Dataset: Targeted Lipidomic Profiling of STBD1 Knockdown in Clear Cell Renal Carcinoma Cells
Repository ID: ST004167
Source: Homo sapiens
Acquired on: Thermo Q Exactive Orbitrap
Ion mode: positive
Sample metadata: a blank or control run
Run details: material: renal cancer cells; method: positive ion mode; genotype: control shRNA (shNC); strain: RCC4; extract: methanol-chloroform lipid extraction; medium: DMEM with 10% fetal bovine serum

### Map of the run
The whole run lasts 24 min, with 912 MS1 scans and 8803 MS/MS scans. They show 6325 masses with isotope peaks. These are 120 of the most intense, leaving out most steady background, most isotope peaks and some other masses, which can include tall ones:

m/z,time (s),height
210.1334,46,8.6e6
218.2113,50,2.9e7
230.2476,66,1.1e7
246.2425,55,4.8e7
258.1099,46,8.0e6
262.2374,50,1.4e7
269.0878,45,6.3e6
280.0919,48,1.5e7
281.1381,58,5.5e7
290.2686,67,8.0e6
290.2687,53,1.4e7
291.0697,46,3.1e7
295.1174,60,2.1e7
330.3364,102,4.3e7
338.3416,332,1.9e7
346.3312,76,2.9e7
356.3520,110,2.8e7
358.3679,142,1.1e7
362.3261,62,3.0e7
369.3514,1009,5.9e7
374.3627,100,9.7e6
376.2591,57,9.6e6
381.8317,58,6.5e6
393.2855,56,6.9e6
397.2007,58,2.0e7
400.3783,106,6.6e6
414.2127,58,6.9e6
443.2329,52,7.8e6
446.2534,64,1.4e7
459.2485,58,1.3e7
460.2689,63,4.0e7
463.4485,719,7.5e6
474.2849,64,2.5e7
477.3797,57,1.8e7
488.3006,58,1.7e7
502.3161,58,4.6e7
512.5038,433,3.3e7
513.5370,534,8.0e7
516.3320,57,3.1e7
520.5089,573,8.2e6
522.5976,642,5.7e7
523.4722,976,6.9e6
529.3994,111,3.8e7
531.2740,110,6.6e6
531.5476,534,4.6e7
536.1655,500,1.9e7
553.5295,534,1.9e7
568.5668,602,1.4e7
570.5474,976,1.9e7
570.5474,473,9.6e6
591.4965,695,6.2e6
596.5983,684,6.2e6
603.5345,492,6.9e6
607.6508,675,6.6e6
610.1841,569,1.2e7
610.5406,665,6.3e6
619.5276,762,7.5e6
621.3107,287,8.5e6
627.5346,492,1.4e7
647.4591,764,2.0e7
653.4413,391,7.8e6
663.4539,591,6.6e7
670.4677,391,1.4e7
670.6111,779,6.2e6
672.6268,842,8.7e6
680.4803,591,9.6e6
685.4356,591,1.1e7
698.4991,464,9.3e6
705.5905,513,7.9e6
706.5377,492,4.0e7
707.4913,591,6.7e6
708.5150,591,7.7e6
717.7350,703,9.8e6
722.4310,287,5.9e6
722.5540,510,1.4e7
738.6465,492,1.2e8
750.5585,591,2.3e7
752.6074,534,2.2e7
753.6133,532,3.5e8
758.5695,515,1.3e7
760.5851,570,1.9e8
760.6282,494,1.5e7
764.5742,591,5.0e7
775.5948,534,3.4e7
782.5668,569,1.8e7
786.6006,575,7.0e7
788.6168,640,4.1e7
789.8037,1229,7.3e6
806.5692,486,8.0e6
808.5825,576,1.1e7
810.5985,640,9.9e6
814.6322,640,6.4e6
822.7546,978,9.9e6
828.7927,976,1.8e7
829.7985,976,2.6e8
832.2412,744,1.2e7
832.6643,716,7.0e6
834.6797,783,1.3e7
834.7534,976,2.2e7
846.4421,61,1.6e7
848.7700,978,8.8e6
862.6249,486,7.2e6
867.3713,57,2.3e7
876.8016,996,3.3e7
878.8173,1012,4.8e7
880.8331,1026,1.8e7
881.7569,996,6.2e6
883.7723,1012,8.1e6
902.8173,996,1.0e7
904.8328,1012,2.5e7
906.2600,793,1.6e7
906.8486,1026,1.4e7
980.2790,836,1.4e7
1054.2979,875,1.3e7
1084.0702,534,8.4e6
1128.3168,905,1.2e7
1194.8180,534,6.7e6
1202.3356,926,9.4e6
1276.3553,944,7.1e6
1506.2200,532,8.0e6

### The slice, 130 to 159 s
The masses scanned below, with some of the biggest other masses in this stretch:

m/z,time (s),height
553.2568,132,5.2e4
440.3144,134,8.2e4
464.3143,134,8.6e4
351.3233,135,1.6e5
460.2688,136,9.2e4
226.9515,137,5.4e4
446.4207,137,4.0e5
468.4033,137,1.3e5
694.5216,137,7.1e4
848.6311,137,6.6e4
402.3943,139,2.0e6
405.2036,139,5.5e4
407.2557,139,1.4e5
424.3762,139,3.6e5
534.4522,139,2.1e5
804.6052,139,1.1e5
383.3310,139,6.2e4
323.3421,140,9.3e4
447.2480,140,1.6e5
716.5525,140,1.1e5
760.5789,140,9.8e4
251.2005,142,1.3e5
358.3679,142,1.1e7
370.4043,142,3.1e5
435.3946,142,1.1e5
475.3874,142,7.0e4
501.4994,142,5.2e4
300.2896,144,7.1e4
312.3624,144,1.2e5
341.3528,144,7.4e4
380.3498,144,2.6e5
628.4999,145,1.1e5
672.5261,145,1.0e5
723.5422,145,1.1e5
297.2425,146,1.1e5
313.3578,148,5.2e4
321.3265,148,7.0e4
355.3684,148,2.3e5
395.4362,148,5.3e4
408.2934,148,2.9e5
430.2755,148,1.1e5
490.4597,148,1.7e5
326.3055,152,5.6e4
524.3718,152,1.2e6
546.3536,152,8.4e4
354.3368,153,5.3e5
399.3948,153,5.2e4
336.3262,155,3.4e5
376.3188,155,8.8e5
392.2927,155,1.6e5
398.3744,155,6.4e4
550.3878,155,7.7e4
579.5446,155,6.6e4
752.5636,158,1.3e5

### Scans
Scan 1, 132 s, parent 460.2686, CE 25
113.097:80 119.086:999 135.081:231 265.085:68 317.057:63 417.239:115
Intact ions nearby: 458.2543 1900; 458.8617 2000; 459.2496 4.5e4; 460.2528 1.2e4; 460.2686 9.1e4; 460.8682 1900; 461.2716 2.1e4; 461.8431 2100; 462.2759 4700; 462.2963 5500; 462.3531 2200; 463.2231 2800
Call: Best ion formula, uncertain: C26H38NO6+. A better scan would help confirm this. Confidence 0.85.
Assigned peaks: m/z 113.097 C7H13O+ | m/z 119.086 C9H11+ | m/z 135.081 C9H11O+

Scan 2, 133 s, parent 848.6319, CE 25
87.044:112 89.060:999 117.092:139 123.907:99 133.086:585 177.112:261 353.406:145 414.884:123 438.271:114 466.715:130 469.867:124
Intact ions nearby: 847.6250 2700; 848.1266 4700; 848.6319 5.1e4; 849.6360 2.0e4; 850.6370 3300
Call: Likely formula C42H86O15 ([M+NH4]+, ion C42H90NO15+). Confidence 0.76. Class: Organooxygen compounds.
Ranked candidates for C42H86O15 [M+NH4]+: 47% CCCCCCCCCCCCCCOCCOCCOCCOCCOCCOCCOCCOCCOCCOCCOCCOCCOCCOCCO | 53% none of these
Assigned peaks: m/z 87.044 C4H7O2+ | m/z 89.060 C4H9O2+ | m/z 117.092 C6H13O2+ | m/z 133.086 C6H13O3+ | m/z 177.112 C8H17O4+ | m/z 438.271 C20H40NO9+

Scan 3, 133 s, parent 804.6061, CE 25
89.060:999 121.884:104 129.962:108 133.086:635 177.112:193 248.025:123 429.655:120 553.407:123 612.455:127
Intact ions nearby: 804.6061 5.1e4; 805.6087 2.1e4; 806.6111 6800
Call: Likely formula C40H82O14 ([M+NH4]+, ion C40H86NO14+). Confidence 0.87. Class: Organooxygen compounds. A better scan would help confirm this.
Ranked candidates for C40H82O14 [M+NH4]+: 40% CCCCCCCCCCCCCCOCCOCCOCCOCCOCCOCCOCCOCCOCCOCCOCCOCCOCCO | 60% none of these
Assigned peaks: m/z 89.060 C4H9O2+ | m/z 133.086 C6H13O3+ | m/z 177.112 C8H17O4+ | m/z 248.025 C4H10NO11+

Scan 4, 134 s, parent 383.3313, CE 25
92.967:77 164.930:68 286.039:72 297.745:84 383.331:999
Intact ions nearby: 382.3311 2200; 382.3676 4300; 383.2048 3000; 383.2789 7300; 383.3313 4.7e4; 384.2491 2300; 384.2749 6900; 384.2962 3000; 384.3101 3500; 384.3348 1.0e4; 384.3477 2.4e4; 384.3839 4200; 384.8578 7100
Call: Best ion formula, uncertain: C27H43O+. A better scan would help confirm this.

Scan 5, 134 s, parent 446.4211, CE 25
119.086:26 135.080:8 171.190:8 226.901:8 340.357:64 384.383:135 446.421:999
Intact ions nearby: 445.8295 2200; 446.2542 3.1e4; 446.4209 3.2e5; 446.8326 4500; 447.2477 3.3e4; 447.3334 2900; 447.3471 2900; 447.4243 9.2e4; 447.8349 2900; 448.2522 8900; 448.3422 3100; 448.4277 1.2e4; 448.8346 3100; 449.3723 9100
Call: Best ion formula, uncertain: C26H56NO4+. A better scan would help confirm this.

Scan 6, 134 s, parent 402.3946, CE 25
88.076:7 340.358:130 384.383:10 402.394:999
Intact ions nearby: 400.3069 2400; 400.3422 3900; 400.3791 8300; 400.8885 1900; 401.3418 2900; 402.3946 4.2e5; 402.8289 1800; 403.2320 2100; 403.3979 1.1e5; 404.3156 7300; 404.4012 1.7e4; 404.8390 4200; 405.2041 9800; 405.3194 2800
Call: Composition C24H52NO3+; not identified further.

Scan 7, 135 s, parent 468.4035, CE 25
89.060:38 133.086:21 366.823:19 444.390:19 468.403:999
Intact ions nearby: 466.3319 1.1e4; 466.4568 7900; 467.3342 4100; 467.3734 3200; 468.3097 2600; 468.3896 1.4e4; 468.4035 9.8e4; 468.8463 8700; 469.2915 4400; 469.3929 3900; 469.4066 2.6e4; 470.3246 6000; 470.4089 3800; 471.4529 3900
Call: Likely formula C26H55NO4 ([M+Na]+, ion C26H55NNaO4+). This ion alone may not settle the call. Confidence 0.75.

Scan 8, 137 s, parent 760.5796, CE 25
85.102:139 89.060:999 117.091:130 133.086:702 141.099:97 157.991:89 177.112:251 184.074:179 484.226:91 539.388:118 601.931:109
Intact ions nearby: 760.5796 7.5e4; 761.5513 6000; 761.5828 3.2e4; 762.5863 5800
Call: Likely formula C38H78O13 ([M+NH4]+, ion C38H82NO13+). Confidence 0.91. Class: Organooxygen compounds.
Assigned peaks: m/z 85.102 C6H13+ | m/z 89.060 C4H9O2+ | m/z 117.091 C6H13O2+ | m/z 133.086 C6H13O3+ | m/z 177.112 C8H17O4+

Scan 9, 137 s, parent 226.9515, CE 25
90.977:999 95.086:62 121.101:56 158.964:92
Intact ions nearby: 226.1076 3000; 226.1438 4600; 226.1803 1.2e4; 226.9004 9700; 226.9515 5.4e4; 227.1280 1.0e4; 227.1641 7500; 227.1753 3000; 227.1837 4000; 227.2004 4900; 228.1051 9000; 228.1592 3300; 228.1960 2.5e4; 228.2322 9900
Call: Reads as salt cluster ion. Confidence 0.65.

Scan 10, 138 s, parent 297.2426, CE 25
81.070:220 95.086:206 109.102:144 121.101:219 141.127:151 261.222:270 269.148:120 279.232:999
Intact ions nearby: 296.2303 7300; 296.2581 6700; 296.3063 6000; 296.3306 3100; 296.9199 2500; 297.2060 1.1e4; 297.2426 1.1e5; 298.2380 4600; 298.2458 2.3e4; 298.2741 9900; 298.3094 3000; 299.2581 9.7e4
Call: Composition C18H33O3+; not identified further.

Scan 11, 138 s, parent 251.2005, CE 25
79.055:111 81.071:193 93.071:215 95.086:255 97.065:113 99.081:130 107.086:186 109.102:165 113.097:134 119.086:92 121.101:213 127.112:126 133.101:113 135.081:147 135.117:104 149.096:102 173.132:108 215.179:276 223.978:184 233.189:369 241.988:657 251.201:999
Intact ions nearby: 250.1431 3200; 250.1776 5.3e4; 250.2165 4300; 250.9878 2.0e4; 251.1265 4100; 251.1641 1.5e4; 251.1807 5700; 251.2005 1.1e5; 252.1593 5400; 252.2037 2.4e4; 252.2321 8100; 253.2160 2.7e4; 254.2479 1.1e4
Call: Composition C16H27O2+; not identified further. Confidence 0.91.
Assigned peaks: m/z 79.055 C6H7+ | m/z 81.071 C6H9+ | m/z 93.071 C7H9+ | m/z 95.086 C7H11+ | m/z 97.065 C6H9O+ | m/z 99.081 C6H11O+ | m/z 107.086 C8H11+ | m/z 109.102 C8H13+ | m/z 113.097 C7H13O+ | m/z 119.086 C9H11+ | m/z 121.101 C9H13+ | m/z 127.112 C8H15O+ | m/z 133.101 C10H13+ | m/z 135.081 C9H11O+ | m/z 135.117 C10H15+ | m/z 149.096 C10H13O+ | m/z 251.201 C16H27O2+ (precursor)

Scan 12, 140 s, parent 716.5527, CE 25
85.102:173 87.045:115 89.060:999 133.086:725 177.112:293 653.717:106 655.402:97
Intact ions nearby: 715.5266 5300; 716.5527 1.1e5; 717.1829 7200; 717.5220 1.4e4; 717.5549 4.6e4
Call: Tentatively CCCCCCCCCCCCCCOCCOCCOCCOCCOCCOCCOCCOCCOCCOCCOCCO or a related isomer (C36H74O12, [M+NH4]+). Confidence 0.67. Class: Organooxygen compounds.
Assigned peaks: m/z 85.102 C6H13+ | m/z 87.045 C4H7O2+ | m/z 89.060 C4H9O2+ | m/z 133.086 C6H13O3+ | m/z 177.112 C8H17O4+

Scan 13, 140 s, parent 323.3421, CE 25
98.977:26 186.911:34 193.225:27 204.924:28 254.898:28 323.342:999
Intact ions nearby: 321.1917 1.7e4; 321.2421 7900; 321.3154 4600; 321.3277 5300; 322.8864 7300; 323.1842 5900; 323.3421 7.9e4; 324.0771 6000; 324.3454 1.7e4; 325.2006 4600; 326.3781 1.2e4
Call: Composition C21H43N2+; not identified further. This ion alone may not settle the call.

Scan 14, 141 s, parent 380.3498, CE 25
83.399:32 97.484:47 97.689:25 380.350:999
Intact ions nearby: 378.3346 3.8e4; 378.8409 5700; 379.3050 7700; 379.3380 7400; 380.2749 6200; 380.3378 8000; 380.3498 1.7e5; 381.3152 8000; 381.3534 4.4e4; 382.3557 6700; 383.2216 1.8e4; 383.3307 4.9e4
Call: Composition C22H47NNaO2+; not identified further. This ion alone may not settle the call.

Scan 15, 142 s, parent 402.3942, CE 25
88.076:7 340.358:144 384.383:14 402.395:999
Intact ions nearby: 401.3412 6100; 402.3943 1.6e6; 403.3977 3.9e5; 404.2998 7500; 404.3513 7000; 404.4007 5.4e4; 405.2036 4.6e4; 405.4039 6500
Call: Composition C24H52NO3+; not identified further.

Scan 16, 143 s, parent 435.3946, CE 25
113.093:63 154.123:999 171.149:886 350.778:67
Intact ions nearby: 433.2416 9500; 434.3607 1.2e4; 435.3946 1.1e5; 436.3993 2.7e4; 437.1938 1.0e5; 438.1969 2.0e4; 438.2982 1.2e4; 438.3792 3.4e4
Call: Composition C27H51N2O2+; not identified further. Confidence 1.00.
Assigned peaks: m/z 154.123 C9H16NO+ | m/z 171.149 C9H19N2O+

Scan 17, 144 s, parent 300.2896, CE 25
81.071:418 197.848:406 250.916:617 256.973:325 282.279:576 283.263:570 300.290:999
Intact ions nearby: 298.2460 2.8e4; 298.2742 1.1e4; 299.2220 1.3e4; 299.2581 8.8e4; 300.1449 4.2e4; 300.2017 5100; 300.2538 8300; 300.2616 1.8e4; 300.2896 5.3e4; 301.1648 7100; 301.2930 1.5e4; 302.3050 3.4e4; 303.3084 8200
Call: Composition C18H38NO2+; not identified further. The spectrum may be mixed.

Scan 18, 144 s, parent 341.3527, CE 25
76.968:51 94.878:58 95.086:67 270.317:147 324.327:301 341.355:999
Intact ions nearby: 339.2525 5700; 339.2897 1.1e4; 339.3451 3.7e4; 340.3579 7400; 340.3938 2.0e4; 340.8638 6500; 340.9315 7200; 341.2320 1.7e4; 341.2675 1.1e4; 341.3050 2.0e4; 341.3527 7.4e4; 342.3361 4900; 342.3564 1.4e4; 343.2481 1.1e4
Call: Composition C21H45N2O+; not identified further.

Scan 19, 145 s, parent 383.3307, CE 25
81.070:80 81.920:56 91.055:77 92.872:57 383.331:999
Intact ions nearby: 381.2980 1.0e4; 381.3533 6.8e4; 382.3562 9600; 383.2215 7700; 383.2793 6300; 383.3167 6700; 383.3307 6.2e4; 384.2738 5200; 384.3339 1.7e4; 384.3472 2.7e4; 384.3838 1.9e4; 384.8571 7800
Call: Best ion formula, uncertain: C27H43O+. Confidence 0.84.
Ranked candidates: 24% CC(C)CCCC(C)C1CCC2C3C=CC4(OO)CC(O)CCC4(C)C3CCC12C as [M+H-2H2O]+ | 5% CCCC=CC1CCC(C2CCC(c3ccc(COCCC)cc3)CC2)CC1 as [M+H]+ | 4% C=CCC1CCC(C2CCC(c3ccc(COCCCCC)cc3)CC2)CC1 as [M+H]+ | 67% none of these
Assigned peaks: m/z 81.070 C6H9+ | m/z 91.055 C7H7+ | m/z 383.331 C27H43O+ (precursor)

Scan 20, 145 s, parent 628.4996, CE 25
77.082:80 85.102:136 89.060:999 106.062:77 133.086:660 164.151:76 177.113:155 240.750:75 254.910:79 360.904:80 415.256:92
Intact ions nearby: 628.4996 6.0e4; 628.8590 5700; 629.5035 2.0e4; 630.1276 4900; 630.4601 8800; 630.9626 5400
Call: Tentatively CCCCCCCCCCCCCCOCCOCCOCCOCCOCCOCCOCCOCCOCCO or a related isomer (C32H66O10, [M+NH4]+). Confidence 0.64. Class: Organooxygen compounds.
Assigned peaks: m/z 85.102 C6H13+ | m/z 89.060 C4H9O2+ | m/z 133.086 C6H13O3+ | m/z 177.113 C8H17O4+ | m/z 415.256 C18H39O10+

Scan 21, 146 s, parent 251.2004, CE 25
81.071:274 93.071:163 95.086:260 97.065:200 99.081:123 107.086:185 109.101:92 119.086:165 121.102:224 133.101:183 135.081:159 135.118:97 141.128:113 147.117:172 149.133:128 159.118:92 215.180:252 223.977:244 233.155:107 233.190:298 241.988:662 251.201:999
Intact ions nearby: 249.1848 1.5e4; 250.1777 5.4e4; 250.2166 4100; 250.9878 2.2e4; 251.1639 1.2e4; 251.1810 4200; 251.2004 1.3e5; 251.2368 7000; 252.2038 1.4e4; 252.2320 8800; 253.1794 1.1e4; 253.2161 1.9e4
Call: Composition C16H27O2+; not identified further. Confidence 0.91.
Assigned peaks: m/z 81.071 C6H9+ | m/z 93.071 C7H9+ | m/z 95.086 C7H11+ | m/z 97.065 C6H9O+ | m/z 99.081 C6H11O+ | m/z 107.086 C8H11+ | m/z 109.101 C8H13+ | m/z 119.086 C9H11+ | m/z 121.102 C9H13+ | m/z 133.101 C10H13+ | m/z 135.081 C9H11O+ | m/z 135.118 C10H15+ | m/z 141.128 C9H17O+ | m/z 147.117 C11H15+ | m/z 149.133 C11H17+ | m/z 215.180 C16H23+ (loss of 2 H2O) | m/z 233.190 C16H25O+ (loss of H2O) | m/z 251.201 C16H27O2+ (precursor)

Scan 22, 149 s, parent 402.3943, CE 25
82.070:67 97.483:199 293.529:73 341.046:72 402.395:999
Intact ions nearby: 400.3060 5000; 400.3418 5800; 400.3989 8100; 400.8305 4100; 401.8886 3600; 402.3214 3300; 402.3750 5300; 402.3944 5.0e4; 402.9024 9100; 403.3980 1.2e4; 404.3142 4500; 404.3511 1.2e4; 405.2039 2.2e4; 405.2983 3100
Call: Best ion formula, uncertain: C24H52NO3+. A better scan would help confirm this.

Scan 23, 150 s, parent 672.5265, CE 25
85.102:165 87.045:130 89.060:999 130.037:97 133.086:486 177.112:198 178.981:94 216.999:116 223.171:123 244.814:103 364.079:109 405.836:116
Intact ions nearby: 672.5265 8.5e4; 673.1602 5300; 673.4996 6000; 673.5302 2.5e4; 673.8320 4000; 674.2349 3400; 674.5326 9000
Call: Tentatively CCCCCCCCCCCCCCOCCOCCOCCOCCOCCOCCOCCOCCOCCOCCO or a related isomer (C34H70O11, [M+NH4]+). Confidence 0.64. Class: Organooxygen compounds.
Assigned peaks: m/z 85.102 C6H13+ | m/z 87.045 C4H7O2+ | m/z 89.060 C4H9O2+ | m/z 133.086 C6H13O3+ | m/z 223.171 C14H23O2+

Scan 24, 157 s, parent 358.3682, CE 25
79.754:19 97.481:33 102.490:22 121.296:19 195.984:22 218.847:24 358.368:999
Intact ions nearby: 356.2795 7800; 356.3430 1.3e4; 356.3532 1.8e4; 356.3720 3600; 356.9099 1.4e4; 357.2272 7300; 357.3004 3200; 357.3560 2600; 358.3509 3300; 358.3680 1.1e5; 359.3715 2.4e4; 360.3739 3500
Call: Composition C22H48NO2+; not identified further. A better scan would help confirm this.

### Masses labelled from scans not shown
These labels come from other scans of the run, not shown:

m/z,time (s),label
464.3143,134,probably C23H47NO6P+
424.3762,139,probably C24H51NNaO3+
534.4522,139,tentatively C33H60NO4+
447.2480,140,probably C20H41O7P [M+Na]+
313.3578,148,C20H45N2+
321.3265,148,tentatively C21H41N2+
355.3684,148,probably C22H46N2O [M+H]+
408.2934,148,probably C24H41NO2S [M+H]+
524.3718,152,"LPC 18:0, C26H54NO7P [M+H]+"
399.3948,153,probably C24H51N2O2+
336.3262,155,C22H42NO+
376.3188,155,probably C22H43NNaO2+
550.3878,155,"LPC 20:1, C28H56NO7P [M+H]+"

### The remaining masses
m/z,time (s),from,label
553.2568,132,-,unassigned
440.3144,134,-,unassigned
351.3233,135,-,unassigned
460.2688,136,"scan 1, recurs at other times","tentatively C26H38NO6+ (perhaps background, or a peak's tail)"
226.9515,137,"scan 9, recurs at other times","probably a salt cluster ion (perhaps background, or a peak's tail)"
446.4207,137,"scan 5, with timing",probably [M+H]+ of the molecule that gives 468.4033 (C26H55NO4)
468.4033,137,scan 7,probably C26H55NO4 [M+Na]+
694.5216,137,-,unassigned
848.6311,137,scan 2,probably C42H86O15 [M+NH4]+
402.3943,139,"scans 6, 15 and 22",probably C24H52NO3+
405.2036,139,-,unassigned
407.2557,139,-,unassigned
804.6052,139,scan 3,probably C40H82O14 [M+NH4]+
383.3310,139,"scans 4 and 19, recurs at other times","tentatively C27H43O+ (perhaps background, or a peak's tail)"
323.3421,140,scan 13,probably C21H43N2+
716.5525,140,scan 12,"tentatively CCCCCCCCCCCCCCOCCOCCOCCOCCOCCOCCOCCOCCOCCOCCOCCO or an isomer, C36H74O12 [M+NH4]+, usually a lab contaminant"
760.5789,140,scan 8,probably C38H78O13 [M+NH4]+
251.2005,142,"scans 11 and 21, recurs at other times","C16H27O2+ (perhaps background, or a peak's tail)"
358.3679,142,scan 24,probably C22H48NO2+
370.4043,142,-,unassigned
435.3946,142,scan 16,C27H51N2O2+
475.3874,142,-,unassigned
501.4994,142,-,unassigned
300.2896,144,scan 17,probably C18H38NO2+ (the spectrum may be mixed)
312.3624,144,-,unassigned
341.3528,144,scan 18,probably C21H45N2O+
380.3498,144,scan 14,probably C22H47NNaO2+
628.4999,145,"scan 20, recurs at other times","tentatively CCCCCCCCCCCCCCOCCOCCOCCOCCOCCOCCOCCOCCOCCO or an isomer, C32H66O10 [M+NH4]+, usually a lab contaminant (perhaps background, or a peak's tail)"
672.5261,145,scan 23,"tentatively CCCCCCCCCCCCCCOCCOCCOCCOCCOCCOCCOCCOCCOCCOCCO or an isomer, C34H70O11 [M+NH4]+, usually a lab contaminant"
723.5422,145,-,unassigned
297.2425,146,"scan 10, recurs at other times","probably C18H33O3+ (perhaps background, or a peak's tail)"
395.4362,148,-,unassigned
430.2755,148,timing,probably [M+Na]+ of the molecule that gives 408.2934 (C24H41NO2S)
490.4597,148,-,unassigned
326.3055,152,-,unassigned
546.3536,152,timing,probably [M+Na]+ of the molecule that gives 524.3718 (LPC 18:0)
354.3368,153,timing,probably [M+H]+ of the molecule that gives 376.3188 (C22H43NO2)
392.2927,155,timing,probably [M+K]+ of the molecule that gives 376.3188 (C22H43NO2)
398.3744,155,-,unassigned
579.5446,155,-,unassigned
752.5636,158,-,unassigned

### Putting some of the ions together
- At 137 s, 2 masses probably come from one molecule, C26H55NO4: 468.4033 [M+Na]+ and 446.4207 [M+H]+.
- At 148 s, 2 masses probably come from one molecule, C24H41NO2S: 408.2934 [M+H]+ and 430.2755 [M+Na]+.
- At 152 s, 2 masses probably come from one molecule, LPC 18:0 (C26H54NO7P): 524.3718 [M+H]+ and 546.3536 [M+Na]+.
- At 155 s, 3 masses probably come from one molecule, C22H43NO2: 376.3188 [M+Na]+, 354.3368 [M+H]+ and 392.2927 [M+K]+.